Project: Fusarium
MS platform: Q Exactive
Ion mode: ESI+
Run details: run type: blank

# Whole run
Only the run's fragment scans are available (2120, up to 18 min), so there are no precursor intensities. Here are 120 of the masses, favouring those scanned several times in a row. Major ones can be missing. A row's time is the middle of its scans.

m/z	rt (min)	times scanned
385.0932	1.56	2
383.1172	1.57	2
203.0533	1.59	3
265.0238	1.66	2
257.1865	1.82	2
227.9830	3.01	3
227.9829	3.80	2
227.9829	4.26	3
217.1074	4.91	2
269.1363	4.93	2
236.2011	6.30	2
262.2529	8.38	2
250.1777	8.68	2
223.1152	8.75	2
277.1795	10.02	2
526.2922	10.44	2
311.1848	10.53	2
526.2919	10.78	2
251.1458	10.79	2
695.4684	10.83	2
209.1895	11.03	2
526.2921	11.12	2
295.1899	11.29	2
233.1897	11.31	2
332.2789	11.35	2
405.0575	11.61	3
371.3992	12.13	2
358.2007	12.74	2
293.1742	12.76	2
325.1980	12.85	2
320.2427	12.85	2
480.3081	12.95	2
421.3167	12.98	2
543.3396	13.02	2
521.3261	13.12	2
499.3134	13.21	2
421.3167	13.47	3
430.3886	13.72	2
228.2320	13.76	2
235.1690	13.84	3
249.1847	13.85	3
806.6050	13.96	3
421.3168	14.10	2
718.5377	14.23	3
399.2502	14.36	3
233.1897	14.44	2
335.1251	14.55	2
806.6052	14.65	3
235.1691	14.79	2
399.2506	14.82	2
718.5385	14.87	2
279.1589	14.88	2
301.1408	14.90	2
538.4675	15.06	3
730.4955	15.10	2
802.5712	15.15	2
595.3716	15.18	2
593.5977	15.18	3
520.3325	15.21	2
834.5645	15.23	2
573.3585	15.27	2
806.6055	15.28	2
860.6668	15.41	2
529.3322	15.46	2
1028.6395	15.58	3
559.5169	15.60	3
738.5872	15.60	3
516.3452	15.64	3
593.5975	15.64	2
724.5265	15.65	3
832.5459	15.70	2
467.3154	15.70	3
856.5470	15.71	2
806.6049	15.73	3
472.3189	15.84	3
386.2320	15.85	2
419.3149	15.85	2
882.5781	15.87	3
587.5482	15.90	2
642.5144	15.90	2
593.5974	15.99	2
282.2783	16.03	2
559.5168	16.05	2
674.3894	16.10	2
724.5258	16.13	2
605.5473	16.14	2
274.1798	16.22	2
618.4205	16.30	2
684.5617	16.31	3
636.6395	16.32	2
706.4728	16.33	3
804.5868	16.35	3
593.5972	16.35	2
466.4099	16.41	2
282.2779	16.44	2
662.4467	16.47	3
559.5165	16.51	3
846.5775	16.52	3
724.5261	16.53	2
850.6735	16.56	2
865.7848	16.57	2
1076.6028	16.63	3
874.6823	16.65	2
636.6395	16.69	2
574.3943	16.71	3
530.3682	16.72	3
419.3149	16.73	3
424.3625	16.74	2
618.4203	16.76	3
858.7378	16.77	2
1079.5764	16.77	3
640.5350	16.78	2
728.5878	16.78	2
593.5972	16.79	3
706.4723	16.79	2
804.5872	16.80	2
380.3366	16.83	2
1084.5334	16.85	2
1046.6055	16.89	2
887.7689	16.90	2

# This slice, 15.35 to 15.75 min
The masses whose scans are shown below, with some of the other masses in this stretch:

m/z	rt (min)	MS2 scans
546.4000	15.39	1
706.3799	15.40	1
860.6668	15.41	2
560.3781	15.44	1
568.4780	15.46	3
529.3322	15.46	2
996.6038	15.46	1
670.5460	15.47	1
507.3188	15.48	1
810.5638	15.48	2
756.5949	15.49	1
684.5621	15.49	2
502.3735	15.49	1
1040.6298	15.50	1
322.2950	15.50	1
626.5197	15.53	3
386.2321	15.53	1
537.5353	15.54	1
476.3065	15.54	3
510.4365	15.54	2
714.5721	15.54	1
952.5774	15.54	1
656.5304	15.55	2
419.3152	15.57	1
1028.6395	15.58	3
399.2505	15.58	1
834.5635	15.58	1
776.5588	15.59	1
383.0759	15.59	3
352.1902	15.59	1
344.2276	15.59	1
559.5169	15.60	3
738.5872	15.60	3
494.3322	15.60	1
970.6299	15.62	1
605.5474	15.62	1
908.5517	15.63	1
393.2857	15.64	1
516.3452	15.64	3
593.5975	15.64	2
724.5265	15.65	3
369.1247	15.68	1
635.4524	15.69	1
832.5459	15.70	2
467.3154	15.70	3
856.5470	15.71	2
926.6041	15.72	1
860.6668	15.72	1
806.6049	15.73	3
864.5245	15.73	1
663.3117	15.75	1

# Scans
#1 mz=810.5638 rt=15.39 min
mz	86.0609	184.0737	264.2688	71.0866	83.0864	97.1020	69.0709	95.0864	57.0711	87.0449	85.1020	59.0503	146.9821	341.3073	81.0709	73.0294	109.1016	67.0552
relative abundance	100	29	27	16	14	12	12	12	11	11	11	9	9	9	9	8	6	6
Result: Tentative composition C45H81NO9P+. This ion alone may not settle the call.
Annotated peaks: 341.3073 C21H41O3+ | 264.2688 C18H34N+ | 184.0737 C5H15NO4P+ | 109.1016 C8H13+ | 97.1020 C7H13+ | 95.0864 C7H11+ | 87.0449 C4H7O2+ | 86.0609 C4H8NO+ | 85.1020 C6H13+ | 83.0864 C6H11+ | 81.0709 C6H9+ | 73.0294 C3H5O2+ | 71.0866 C5H11+ | 69.0709 C5H9+ | 67.0552 C5H7+ | 59.0503 C3H7O+

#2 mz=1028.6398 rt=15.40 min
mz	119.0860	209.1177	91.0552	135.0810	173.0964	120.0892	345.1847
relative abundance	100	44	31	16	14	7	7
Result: Fragments with one fitting formula: 135.0810 C9H11O+, 119.0860 C9H11+, 91.0552 C7H7+. Formula: undetermined. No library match.

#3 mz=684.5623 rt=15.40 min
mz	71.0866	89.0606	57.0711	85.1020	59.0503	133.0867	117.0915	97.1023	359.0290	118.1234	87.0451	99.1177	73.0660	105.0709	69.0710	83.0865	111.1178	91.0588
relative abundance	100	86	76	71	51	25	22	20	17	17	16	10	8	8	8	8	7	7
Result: Ion C36H78NO10+, likely [M+NH4]+ of C36H74O10; structure open.
Annotated peaks: 117.0915 C6H13O2+ | 111.1178 C8H15+ | 105.0709 C8H9+ | 99.1177 C7H15+ | 97.1023 C7H13+ | 87.0451 C4H7O2+ | 85.1020 C6H13+ | 83.0865 C6H11+ | 73.0660 C4H9O+ | 71.0866 C5H11+ | 69.0710 C5H9+ | 59.0503 C3H7O+ | 57.0711 C4H9+
Chance of each structure for C36H74O10 [M+NH4]+: CCCCCCCCCCCCOCC(C)OCC(C)OCC(C)OCC(C)OCC(C)OCC(C)OCCOCCOCCO: 23% | CCCCCCCCCCCCCCCCCCOCCOCCOCCOCCOCCOCCOCCOCCOCCO: 6% | CCCCCCCCCCCCCCOCC(C)OCC(C)OCC(C)OCC(C)OCCOCCOCCOCCOCCO: 4% | not listed: 67%

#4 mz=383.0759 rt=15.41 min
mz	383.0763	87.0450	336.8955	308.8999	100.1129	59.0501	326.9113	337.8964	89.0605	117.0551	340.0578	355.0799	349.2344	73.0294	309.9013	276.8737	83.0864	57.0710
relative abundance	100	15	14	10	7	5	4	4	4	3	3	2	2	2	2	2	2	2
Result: Tentative composition C20H15O8+. A better scan would help confirm this.

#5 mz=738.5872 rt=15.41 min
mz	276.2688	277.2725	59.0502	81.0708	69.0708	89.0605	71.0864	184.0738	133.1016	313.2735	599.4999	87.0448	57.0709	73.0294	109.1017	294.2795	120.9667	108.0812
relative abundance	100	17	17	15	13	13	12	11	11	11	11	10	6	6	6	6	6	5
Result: Likely the lipid HexCer 37:3;O2 (C43H79NO8, [M+H]+).
Annotated peaks: 313.2735 C19H37O3+ | 294.2795 C19H36NO+ | 276.2688 C19H34N+ | 133.1016 C10H13+ | 109.1017 C8H13+ | 108.0812 C7H10N+ | 87.0448 C4H7O2+ | 81.0708 C6H9+ | 73.0294 C3H5O2+ | 71.0864 C5H11+ | 69.0708 C5H9+ | 59.0502 C3H7O+ | 57.0709 C4H9+

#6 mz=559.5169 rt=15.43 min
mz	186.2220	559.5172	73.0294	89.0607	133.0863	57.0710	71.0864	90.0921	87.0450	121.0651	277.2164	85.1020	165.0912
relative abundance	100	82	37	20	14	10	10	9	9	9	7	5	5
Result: Ion C34H68N2NaO2+, likely [M+Na]+ of C34H68N2O2; structure open. This ion alone may not settle the call.
Annotated peaks: 559.5172 precursor | 277.2164 C18H29O2+ | 186.2220 C12H28N+ | 165.0912 C10H13O2+ | 121.0651 C8H9O+ | 90.0921 C4H12NO+ | 87.0450 C4H7O2+ | 85.1020 C6H13+ | 73.0294 C3H5O2+ | 71.0864 C5H11+ | 57.0710 C4H9+

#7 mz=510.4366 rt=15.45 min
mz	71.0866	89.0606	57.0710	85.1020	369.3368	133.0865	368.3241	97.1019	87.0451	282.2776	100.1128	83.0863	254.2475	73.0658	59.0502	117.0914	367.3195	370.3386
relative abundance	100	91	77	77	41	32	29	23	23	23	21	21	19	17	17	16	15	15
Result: Ion formula C27H60NO7+; adduct and structure open.
Annotated peaks: 254.2475 C16H32NO+ | 117.0914 C6H13O2+ | 97.1019 C7H13+ | 87.0451 C4H7O2+ | 85.1020 C6H13+ | 83.0863 C6H11+ | 73.0658 C4H9O+ | 71.0866 C5H11+ | 59.0502 C3H7O+ | 57.0710 C4H9+

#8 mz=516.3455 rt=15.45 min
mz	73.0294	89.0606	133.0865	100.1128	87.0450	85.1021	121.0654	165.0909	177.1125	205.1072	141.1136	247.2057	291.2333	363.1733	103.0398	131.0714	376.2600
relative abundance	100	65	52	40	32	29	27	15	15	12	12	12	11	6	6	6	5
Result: Candidate ion formulas, none certain: C27H51NO6P+ 0.66. Top candidate: [M+H]+ of C27H50NO6P. If C27H51NO6P+: fragments: 291.2333 C19H31O2+, 247.2057 C17H27O+, 165.0909 C10H13O2+, 131.0714 C6H11O3+, 121.0654 C8H9O+, 103.0398 C4H7O3+, 100.1128 C6H14N+, 87.0450 C4H7O2+, 85.1021 C6H13+, 73.0294 C3H5O2+. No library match.

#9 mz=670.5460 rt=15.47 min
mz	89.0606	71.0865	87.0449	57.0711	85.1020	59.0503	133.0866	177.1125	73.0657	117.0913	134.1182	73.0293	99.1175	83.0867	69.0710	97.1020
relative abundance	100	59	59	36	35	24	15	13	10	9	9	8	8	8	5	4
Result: [M+NH4]+ of C35H72O10; a weak lead is CCCCCCCCCCCCOCC(C)OCC(C)OCC(C)OCC(C)OCC(C)OCCOCCOCCOCCO or something close to it.
Annotated peaks: 117.0913 C6H13O2+ | 99.1175 C7H15+ | 97.1020 C7H13+ | 87.0449 C4H7O2+ | 85.1020 C6H13+ | 83.0867 C6H11+ | 73.0657 C4H9O+ | 73.0293 C3H5O2+ | 71.0865 C5H11+ | 69.0710 C5H9+ | 59.0503 C3H7O+ | 57.0711 C4H9+
Chance of each structure for C35H72O10 [M+NH4]+: CCCCCCCCCCCCOCC(C)OCC(C)OCC(C)OCC(C)OCC(C)OCCOCCOCCOCCO: 29% | not listed: 71%

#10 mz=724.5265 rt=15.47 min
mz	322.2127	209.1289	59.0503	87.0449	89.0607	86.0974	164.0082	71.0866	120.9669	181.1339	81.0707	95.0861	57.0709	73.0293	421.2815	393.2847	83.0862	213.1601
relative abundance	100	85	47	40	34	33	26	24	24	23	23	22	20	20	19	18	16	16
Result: Likely the lipid PE O-34:2 (C39H76NO7P, [M+Na]+). This ion alone may not settle the call.
Annotated peaks: 164.0082 C2H8NNaO4P+ | 95.0861 C7H11+ | 87.0449 C4H7O2+ | 86.0974 C5H12N+ | 83.0862 C6H11+ | 81.0707 C6H9+ | 73.0293 C3H5O2+ | 71.0866 C5H11+ | 59.0503 C3H7O+ | 57.0709 C4H9+

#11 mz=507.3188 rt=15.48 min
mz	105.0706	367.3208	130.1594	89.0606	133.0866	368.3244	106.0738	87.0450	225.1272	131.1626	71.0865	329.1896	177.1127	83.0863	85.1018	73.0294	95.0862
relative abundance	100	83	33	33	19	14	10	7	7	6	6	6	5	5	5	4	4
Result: Fragments with one fitting formula: 133.0866 C6H13O3+, 130.1594 C8H20N+, 105.0706 C8H9+, 89.0606 C4H9O2+, 87.0450 C4H7O2+, 83.0863 C6H11+, 71.0865 C5H11+. Formula: undetermined. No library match.

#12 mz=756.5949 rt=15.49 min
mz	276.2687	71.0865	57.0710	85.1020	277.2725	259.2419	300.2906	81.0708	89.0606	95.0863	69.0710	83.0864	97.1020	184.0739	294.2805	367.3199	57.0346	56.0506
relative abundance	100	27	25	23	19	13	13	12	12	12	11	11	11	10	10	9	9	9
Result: Lipid HexCer 37:2;O3 (C43H81NO9, [M+H]+); chains and positions are not fixed.
Annotated peaks: 300.2906 C18H38NO2+ | 294.2805 C19H36NO+ | 276.2687 C19H34N+ | 259.2419 C19H31+ | 97.1020 C7H13+ | 95.0863 C7H11+ | 85.1020 C6H13+ | 83.0864 C6H11+ | 81.0708 C6H9+ | 71.0865 C5H11+ | 69.0710 C5H9+ | 57.0710 C4H9+ | 57.0346 C3H5O+ | 56.0506 C3H6N+

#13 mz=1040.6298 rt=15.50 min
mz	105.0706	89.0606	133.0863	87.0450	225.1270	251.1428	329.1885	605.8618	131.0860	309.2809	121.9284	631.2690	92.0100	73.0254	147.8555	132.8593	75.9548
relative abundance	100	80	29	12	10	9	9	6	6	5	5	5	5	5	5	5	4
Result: Fragments with one fitting formula: 131.0860 C10H11+, 105.0706 C8H9+, 89.0606 C4H9O2+, 87.0450 C4H7O2+. Formula: undetermined. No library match.

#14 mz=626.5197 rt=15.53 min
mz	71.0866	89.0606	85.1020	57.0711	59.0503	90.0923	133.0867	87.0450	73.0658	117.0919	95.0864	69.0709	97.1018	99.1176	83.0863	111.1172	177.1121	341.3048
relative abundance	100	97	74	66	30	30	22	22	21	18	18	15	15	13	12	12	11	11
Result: Ion formula C33H72NO9+; adduct and structure open.
Annotated peaks: 341.3048 C21H41O3+ | 117.0919 C6H13O2+ | 111.1172 C8H15+ | 99.1176 C7H15+ | 97.1018 C7H13+ | 95.0864 C7H11+ | 87.0450 C4H7O2+ | 85.1020 C6H13+ | 83.0863 C6H11+ | 73.0658 C4H9O+ | 71.0866 C5H11+ | 69.0709 C5H9+ | 59.0503 C3H7O+ | 57.0711 C4H9+

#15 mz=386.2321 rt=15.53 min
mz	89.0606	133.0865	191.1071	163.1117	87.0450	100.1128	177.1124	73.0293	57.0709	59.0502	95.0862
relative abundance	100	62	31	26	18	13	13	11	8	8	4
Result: Ion C23H32NO4+, likely [M+NH4]+ of C23H28O4; structure open.
Annotated peaks: 191.1071 C12H15O2+ | 163.1117 C11H15O+ | 95.0862 C7H11+ | 87.0450 C4H7O2+ | 73.0293 C3H5O2+ | 59.0502 C3H7O+ | 57.0709 C4H9+
Chance of each structure for C23H28O4 [M+NH4]+: CC(C)(C)c1cc(C=O)cc(Cc2cc(C=O)cc(C(C)(C)C)c2O)c1O: 10% | CC(C)(C)c1cc(Cc2cc(C=O)c(O)c(C(C)(C)C)c2)cc(C=O)c1O: 5% | not listed: 85%

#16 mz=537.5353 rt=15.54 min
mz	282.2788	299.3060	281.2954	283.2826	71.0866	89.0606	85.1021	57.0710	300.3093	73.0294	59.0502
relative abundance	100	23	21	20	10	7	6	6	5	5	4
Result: [M+H]+ of C34H68N2O2; a weak lead is N-[2-(hexadecanoylamino)ethyl]hexadecanamide, CCCCCCCCCCCCCCCC(=O)NCCNC(=O)CCCCCCCCCCCCCCC or something close to it.
Annotated peaks: 299.3060 C18H39N2O+ | 282.2788 C18H36NO+ | 281.2954 C18H37N2+ | 85.1021 C6H13+ | 73.0294 C3H5O2+ | 71.0866 C5H11+ | 59.0502 C3H7O+ | 57.0710 C4H9+

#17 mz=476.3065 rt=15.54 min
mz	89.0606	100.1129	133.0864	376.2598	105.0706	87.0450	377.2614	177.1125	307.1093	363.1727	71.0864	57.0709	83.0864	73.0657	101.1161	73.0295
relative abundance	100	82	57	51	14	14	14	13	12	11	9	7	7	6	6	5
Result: Ion formula C20H46NO11+; adduct and structure open.
Annotated peaks: 177.1125 C8H17O4+ | 133.0864 C6H13O3+ | 105.0706 C8H9+ | 89.0606 C4H9O2+ | 87.0450 C4H7O2+ | 83.0864 C6H11+ | 73.0657 C4H9O+ | 73.0295 C3H5O2+ | 71.0864 C5H11+ | 57.0709 C4H9+

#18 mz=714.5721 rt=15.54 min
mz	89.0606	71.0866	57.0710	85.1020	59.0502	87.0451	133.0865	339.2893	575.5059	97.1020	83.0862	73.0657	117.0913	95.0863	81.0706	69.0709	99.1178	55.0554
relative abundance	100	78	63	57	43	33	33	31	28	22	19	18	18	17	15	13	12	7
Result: Ion C37H80NO11+, likely [M+NH4]+ of C37H76O11; structure open. Class: Organooxygen compounds.
Annotated peaks: 339.2893 C21H39O3+ | 117.0913 C6H13O2+ | 99.1178 C7H15+ | 97.1020 C7H13+ | 95.0863 C7H11+ | 87.0451 C4H7O2+ | 85.1020 C6H13+ | 83.0862 C6H11+ | 81.0706 C6H9+ | 73.0657 C4H9O+ | 71.0866 C5H11+ | 69.0709 C5H9+ | 59.0502 C3H7O+ | 57.0710 C4H9+
Chance of each structure for C37H76O11 [M+NH4]+: CCCCCCCCCCCCCCCCCOCCOCCOCCOCCOCCOCCOCCOCCOCCOCCO: 10% | not listed: 90%

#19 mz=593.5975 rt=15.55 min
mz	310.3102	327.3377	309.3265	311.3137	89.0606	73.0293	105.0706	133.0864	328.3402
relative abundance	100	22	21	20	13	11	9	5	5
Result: Likely CCCCCCCCCCCCCCCCCC(=O)NCCNC(=O)CCCCCCCCCCCCCCCCC or a close isomer (C38H76N2O2, [M+H]+).
Annotated peaks: 327.3377 C20H43N2O+ | 310.3102 C20H40NO+ | 309.3265 C20H41N2+ | 105.0706 C8H9+ | 73.0293 C3H5O2+

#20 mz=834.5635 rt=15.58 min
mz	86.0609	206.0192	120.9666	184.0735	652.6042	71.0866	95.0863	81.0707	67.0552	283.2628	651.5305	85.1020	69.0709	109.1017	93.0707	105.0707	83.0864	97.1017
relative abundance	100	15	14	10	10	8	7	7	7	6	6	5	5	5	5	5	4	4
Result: Fragments with one fitting formula: 109.1017 C8H13+, 95.0863 C7H11+, 86.0609 C4H8NO+, 85.1020 C6H13+, 81.0707 C6H9+, 71.0866 C5H11+, 69.0709 C5H9+, 67.0552 C5H7+. Formula: undetermined. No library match.

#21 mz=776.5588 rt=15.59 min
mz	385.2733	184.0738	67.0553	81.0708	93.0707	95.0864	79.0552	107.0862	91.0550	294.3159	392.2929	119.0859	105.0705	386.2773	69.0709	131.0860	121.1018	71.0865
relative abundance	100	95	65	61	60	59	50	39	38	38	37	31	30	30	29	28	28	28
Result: Ion formula C45H79NO7P+; adduct and structure open.
Annotated peaks: 392.2929 C20H43NO4P+ | 294.3159 C20H40N+ | 184.0738 C5H15NO4P+ | 131.0860 C10H11+ | 121.1018 C9H13+ | 119.0859 C9H11+ | 107.0862 C8H11+ | 105.0705 C8H9+ | 95.0864 C7H11+ | 93.0707 C7H9+ | 91.0550 C7H7+ | 81.0708 C6H9+ | 79.0552 C6H7+ | 71.0865 C5H11+ | 69.0709 C5H9+ | 67.0553 C5H7+

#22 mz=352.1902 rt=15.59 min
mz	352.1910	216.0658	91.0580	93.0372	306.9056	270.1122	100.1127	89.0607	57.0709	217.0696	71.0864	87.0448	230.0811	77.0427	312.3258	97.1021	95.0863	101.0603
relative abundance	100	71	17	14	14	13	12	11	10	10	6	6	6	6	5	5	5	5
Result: Ion formula C22H26NO3+; adduct and structure open.
Annotated peaks: 352.1910 precursor | 270.1122 C16H16NO3+ (loss of C6H10) | 230.0811 C13H12NO3+ | 216.0658 C12H10NO3+ | 101.0603 C5H9O2+ | 100.1127 C6H14N+ | 97.1021 C7H13+ | 95.0863 C7H11+ | 87.0448 C4H7O2+ | 71.0864 C5H11+ | 57.0709 C4H9+

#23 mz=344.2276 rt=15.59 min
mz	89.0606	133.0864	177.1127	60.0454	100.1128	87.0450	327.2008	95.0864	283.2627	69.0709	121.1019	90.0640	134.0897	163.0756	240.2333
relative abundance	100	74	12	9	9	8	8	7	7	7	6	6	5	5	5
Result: [M+NH4]+ of C14H30O8; best candidate, uncertain: heptaethylene glycol, OCCOCCOCCOCCOCCOCCOCCO.
Annotated peaks: 327.2008 C14H31O8+ (loss of NH3) | 177.1127 C8H17O4+ | 163.0756 C10H11O2+ | 133.0864 C6H13O3+ | 121.1019 C9H13+ | 95.0864 C7H11+ | 89.0606 C4H9O2+ | 87.0450 C4H7O2+ | 69.0709 C5H9+
Chance of each structure for C14H30O8 [M+NH4]+: heptaethylene glycol, OCCOCCOCCOCCOCCOCCOCCO: 55% | not listed: 45%

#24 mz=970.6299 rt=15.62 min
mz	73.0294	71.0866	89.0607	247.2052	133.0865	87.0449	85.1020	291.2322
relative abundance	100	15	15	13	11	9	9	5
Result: Fragments with one fitting formula: 133.0865 C6H13O3+, 89.0607 C4H9O2+, 87.0449 C4H7O2+, 85.1020 C6H13+, 73.0294 C3H5O2+, 71.0866 C5H11+. Formula: undetermined. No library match.

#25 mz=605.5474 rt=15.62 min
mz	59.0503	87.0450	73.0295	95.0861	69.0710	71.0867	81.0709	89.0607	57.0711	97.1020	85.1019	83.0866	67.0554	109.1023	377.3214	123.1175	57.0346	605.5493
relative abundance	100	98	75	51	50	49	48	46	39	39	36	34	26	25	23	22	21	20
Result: Fragments with one fitting formula: 123.1175 C9H15+, 109.1023 C8H13+, 97.1020 C7H13+, 95.0861 C7H11+, 89.0607 C4H9O2+, 87.0450 C4H7O2+, 85.1019 C6H13+, 83.0866 C6H11+, 81.0709 C6H9+, 73.0295 C3H5O2+, 69.0710 C5H9+. Formula: undetermined. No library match.

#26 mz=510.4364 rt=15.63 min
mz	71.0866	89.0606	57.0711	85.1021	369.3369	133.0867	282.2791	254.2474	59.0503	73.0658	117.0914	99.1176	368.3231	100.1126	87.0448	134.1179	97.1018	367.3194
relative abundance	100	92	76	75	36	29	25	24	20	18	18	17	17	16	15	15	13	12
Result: Ion formula C27H60NO7+; adduct and structure open.
Annotated peaks: 254.2474 C16H32NO+ | 117.0914 C6H13O2+ | 99.1176 C7H15+ | 97.1018 C7H13+ | 87.0448 C4H7O2+ | 85.1021 C6H13+ | 73.0658 C4H9O+ | 71.0866 C5H11+ | 59.0503 C3H7O+ | 57.0711 C4H9+

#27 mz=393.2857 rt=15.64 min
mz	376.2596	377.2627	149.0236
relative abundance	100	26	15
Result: Tentative composition C21H37N4O3+.
Annotated peaks: 376.2596 C21H34N3O3+ (loss of NH3) | 149.0236 C8H5O3+
Chance of each structure for C21H33N3O3 [M+NH4]+: CC(C)(C)C(=O)Nc1cc(NC(=O)C(C)(C)C)cc(NC(=O)C(C)(C)C)c1: 25% | not listed: 75%

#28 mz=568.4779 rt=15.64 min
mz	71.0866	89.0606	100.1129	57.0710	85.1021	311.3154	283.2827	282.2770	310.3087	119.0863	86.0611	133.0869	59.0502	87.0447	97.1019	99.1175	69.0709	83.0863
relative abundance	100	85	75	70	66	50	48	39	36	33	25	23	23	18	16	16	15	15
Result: Ion formula C30H66NO8+; adduct and structure open.
Annotated peaks: 119.0863 C9H11+ | 99.1175 C7H15+ | 97.1019 C7H13+ | 87.0447 C4H7O2+ | 85.1021 C6H13+ | 83.0863 C6H11+ | 71.0866 C5H11+ | 69.0709 C5H9+ | 59.0502 C3H7O+ | 57.0710 C4H9+

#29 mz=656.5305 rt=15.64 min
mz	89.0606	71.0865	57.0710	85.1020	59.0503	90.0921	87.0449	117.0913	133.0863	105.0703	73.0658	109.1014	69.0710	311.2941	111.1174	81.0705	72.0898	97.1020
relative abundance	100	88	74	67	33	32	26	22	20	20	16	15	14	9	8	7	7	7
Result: Ion formula C34H74NO10+; adduct and structure open. Class: Organooxygen compounds.
Annotated peaks: 311.2941 C20H39O2+ | 117.0913 C6H13O2+ | 111.1174 C8H15+ | 109.1014 C8H13+ | 105.0703 C8H9+ | 97.1020 C7H13+ | 87.0449 C4H7O2+ | 85.1020 C6H13+ | 81.0705 C6H9+ | 73.0658 C4H9O+ | 71.0865 C5H11+ | 69.0710 C5H9+ | 59.0503 C3H7O+ | 57.0710 C4H9+

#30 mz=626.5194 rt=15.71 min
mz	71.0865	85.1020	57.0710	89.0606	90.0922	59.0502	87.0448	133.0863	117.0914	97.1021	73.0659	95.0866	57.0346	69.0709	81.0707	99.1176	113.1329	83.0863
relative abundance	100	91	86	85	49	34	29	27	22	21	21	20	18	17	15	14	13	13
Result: Ion formula C33H72NO9+; adduct and structure open.
Annotated peaks: 117.0914 C6H13O2+ | 113.1329 C8H17+ | 99.1176 C7H15+ | 97.1021 C7H13+ | 95.0866 C7H11+ | 87.0448 C4H7O2+ | 85.1020 C6H13+ | 83.0863 C6H11+ | 81.0707 C6H9+ | 73.0659 C4H9O+ | 71.0865 C5H11+ | 69.0709 C5H9+ | 59.0502 C3H7O+ | 57.0710 C4H9+ | 57.0346 C3H5O+

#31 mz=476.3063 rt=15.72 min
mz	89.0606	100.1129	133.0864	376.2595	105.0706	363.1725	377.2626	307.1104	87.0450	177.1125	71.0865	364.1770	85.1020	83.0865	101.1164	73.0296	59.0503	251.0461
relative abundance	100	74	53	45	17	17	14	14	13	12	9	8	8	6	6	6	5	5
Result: Ion formula C20H46NO11+; adduct and structure open.
Annotated peaks: 177.1125 C8H17O4+ | 133.0864 C6H13O3+ | 105.0706 C8H9+ | 89.0606 C4H9O2+ | 87.0450 C4H7O2+ | 85.1020 C6H13+ | 83.0865 C6H11+ | 73.0296 C3H5O2+ | 71.0865 C5H11+ | 59.0503 C3H7O+

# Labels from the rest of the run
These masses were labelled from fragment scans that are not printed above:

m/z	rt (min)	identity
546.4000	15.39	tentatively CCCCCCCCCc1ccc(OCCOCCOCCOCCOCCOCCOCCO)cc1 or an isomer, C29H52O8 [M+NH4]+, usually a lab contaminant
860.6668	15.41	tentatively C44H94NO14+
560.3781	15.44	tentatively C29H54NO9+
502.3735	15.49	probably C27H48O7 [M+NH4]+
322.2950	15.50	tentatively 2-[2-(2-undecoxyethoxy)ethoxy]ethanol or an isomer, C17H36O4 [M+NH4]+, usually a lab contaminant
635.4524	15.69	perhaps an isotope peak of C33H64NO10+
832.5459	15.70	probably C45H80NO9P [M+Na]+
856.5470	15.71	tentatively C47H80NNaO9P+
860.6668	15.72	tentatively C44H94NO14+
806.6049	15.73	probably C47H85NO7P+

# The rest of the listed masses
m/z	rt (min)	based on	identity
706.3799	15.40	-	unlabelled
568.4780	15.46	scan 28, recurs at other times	C30H66NO8+ (perhaps background, or a peak's tail)
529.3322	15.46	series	probably a PEG-type polymer or detergent, in a series 44.026 Da apart in neutral mass
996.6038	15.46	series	probably a PEG-type polymer or detergent, in a series 44.026 Da apart in neutral mass
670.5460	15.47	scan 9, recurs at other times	tentatively CCCCCCCCCCCCOCC(C)OCC(C)OCC(C)OCC(C)OCC(C)OCCOCCOCCOCCO or an isomer, C35H72O10 [M+NH4]+, usually a lab contaminant (perhaps background, or a peak's tail)
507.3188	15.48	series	probably a PEG-type polymer or detergent, in a series 44.026 Da apart in neutral mass
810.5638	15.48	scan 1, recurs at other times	tentatively C45H81NO9P+ (perhaps background, or a peak's tail)
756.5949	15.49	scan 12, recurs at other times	HexCer 37:2;O3, C43H81NO9 [M+H]+ (perhaps background, or a peak's tail)
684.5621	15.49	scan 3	probably C36H74O10 [M+NH4]+
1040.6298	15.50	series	probably a PEG-type polymer or detergent, in a series 44.026 Da apart in neutral mass
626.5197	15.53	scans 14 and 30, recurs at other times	C33H72NO9+ (perhaps background, or a peak's tail)
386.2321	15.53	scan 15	probably C23H28O4 [M+NH4]+
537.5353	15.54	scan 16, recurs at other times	tentatively N-[2-(hexadecanoylamino)ethyl]hexadecanamide or an isomer, C34H68N2O2 [M+H]+, usually a lab contaminant (perhaps background, or a peak's tail)
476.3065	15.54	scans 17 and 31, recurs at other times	C20H46NO11+ (perhaps background, or a peak's tail)
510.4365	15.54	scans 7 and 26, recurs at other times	C27H60NO7+ (perhaps background, or a peak's tail)
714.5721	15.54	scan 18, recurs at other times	probably C37H76O11 [M+NH4]+ (perhaps background, or a peak's tail)
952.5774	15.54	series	probably a PEG-type polymer or detergent, in a series 44.026 Da apart in neutral mass
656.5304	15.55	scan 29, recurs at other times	C34H74NO10+ (perhaps background, or a peak's tail)
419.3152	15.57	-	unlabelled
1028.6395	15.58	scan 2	unlabelled
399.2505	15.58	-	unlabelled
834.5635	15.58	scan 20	unlabelled
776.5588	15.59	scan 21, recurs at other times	C45H79NO7P+ (perhaps background, or a peak's tail)
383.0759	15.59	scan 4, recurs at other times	tentatively C20H15O8+ (perhaps background, or a peak's tail)
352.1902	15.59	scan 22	C22H26NO3+
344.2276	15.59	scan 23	tentatively heptaethylene glycol, C14H30O8 [M+NH4]+, usually a lab contaminant
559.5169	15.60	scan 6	probably C34H68N2O2 [M+Na]+
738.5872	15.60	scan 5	likely HexCer 37:3;O2, C43H79NO8 [M+H]+
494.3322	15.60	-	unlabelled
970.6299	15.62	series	probably a PEG-type polymer or detergent, in a series 44.026 Da apart in neutral mass
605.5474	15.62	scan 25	unlabelled
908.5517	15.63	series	probably a PEG-type polymer or detergent, in a series 44.026 Da apart in neutral mass
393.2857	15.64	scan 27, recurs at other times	tentatively C21H37N4O3+ (perhaps background, or a peak's tail)
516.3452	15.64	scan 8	unlabelled
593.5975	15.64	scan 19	likely CCCCCCCCCCCCCCCCCC(=O)NCCNC(=O)CCCCCCCCCCCCCCCCC or an isomer, C38H76N2O2 [M+H]+, usually a lab contaminant
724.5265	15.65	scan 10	likely PE O-34:2, C39H76NO7P [M+Na]+
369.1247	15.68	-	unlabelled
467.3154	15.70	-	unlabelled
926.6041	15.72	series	probably a PEG-type polymer or detergent, in a series 44.026 Da apart in neutral mass
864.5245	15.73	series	probably a PEG-type polymer or detergent, in a series 44.026 Da apart in neutral mass
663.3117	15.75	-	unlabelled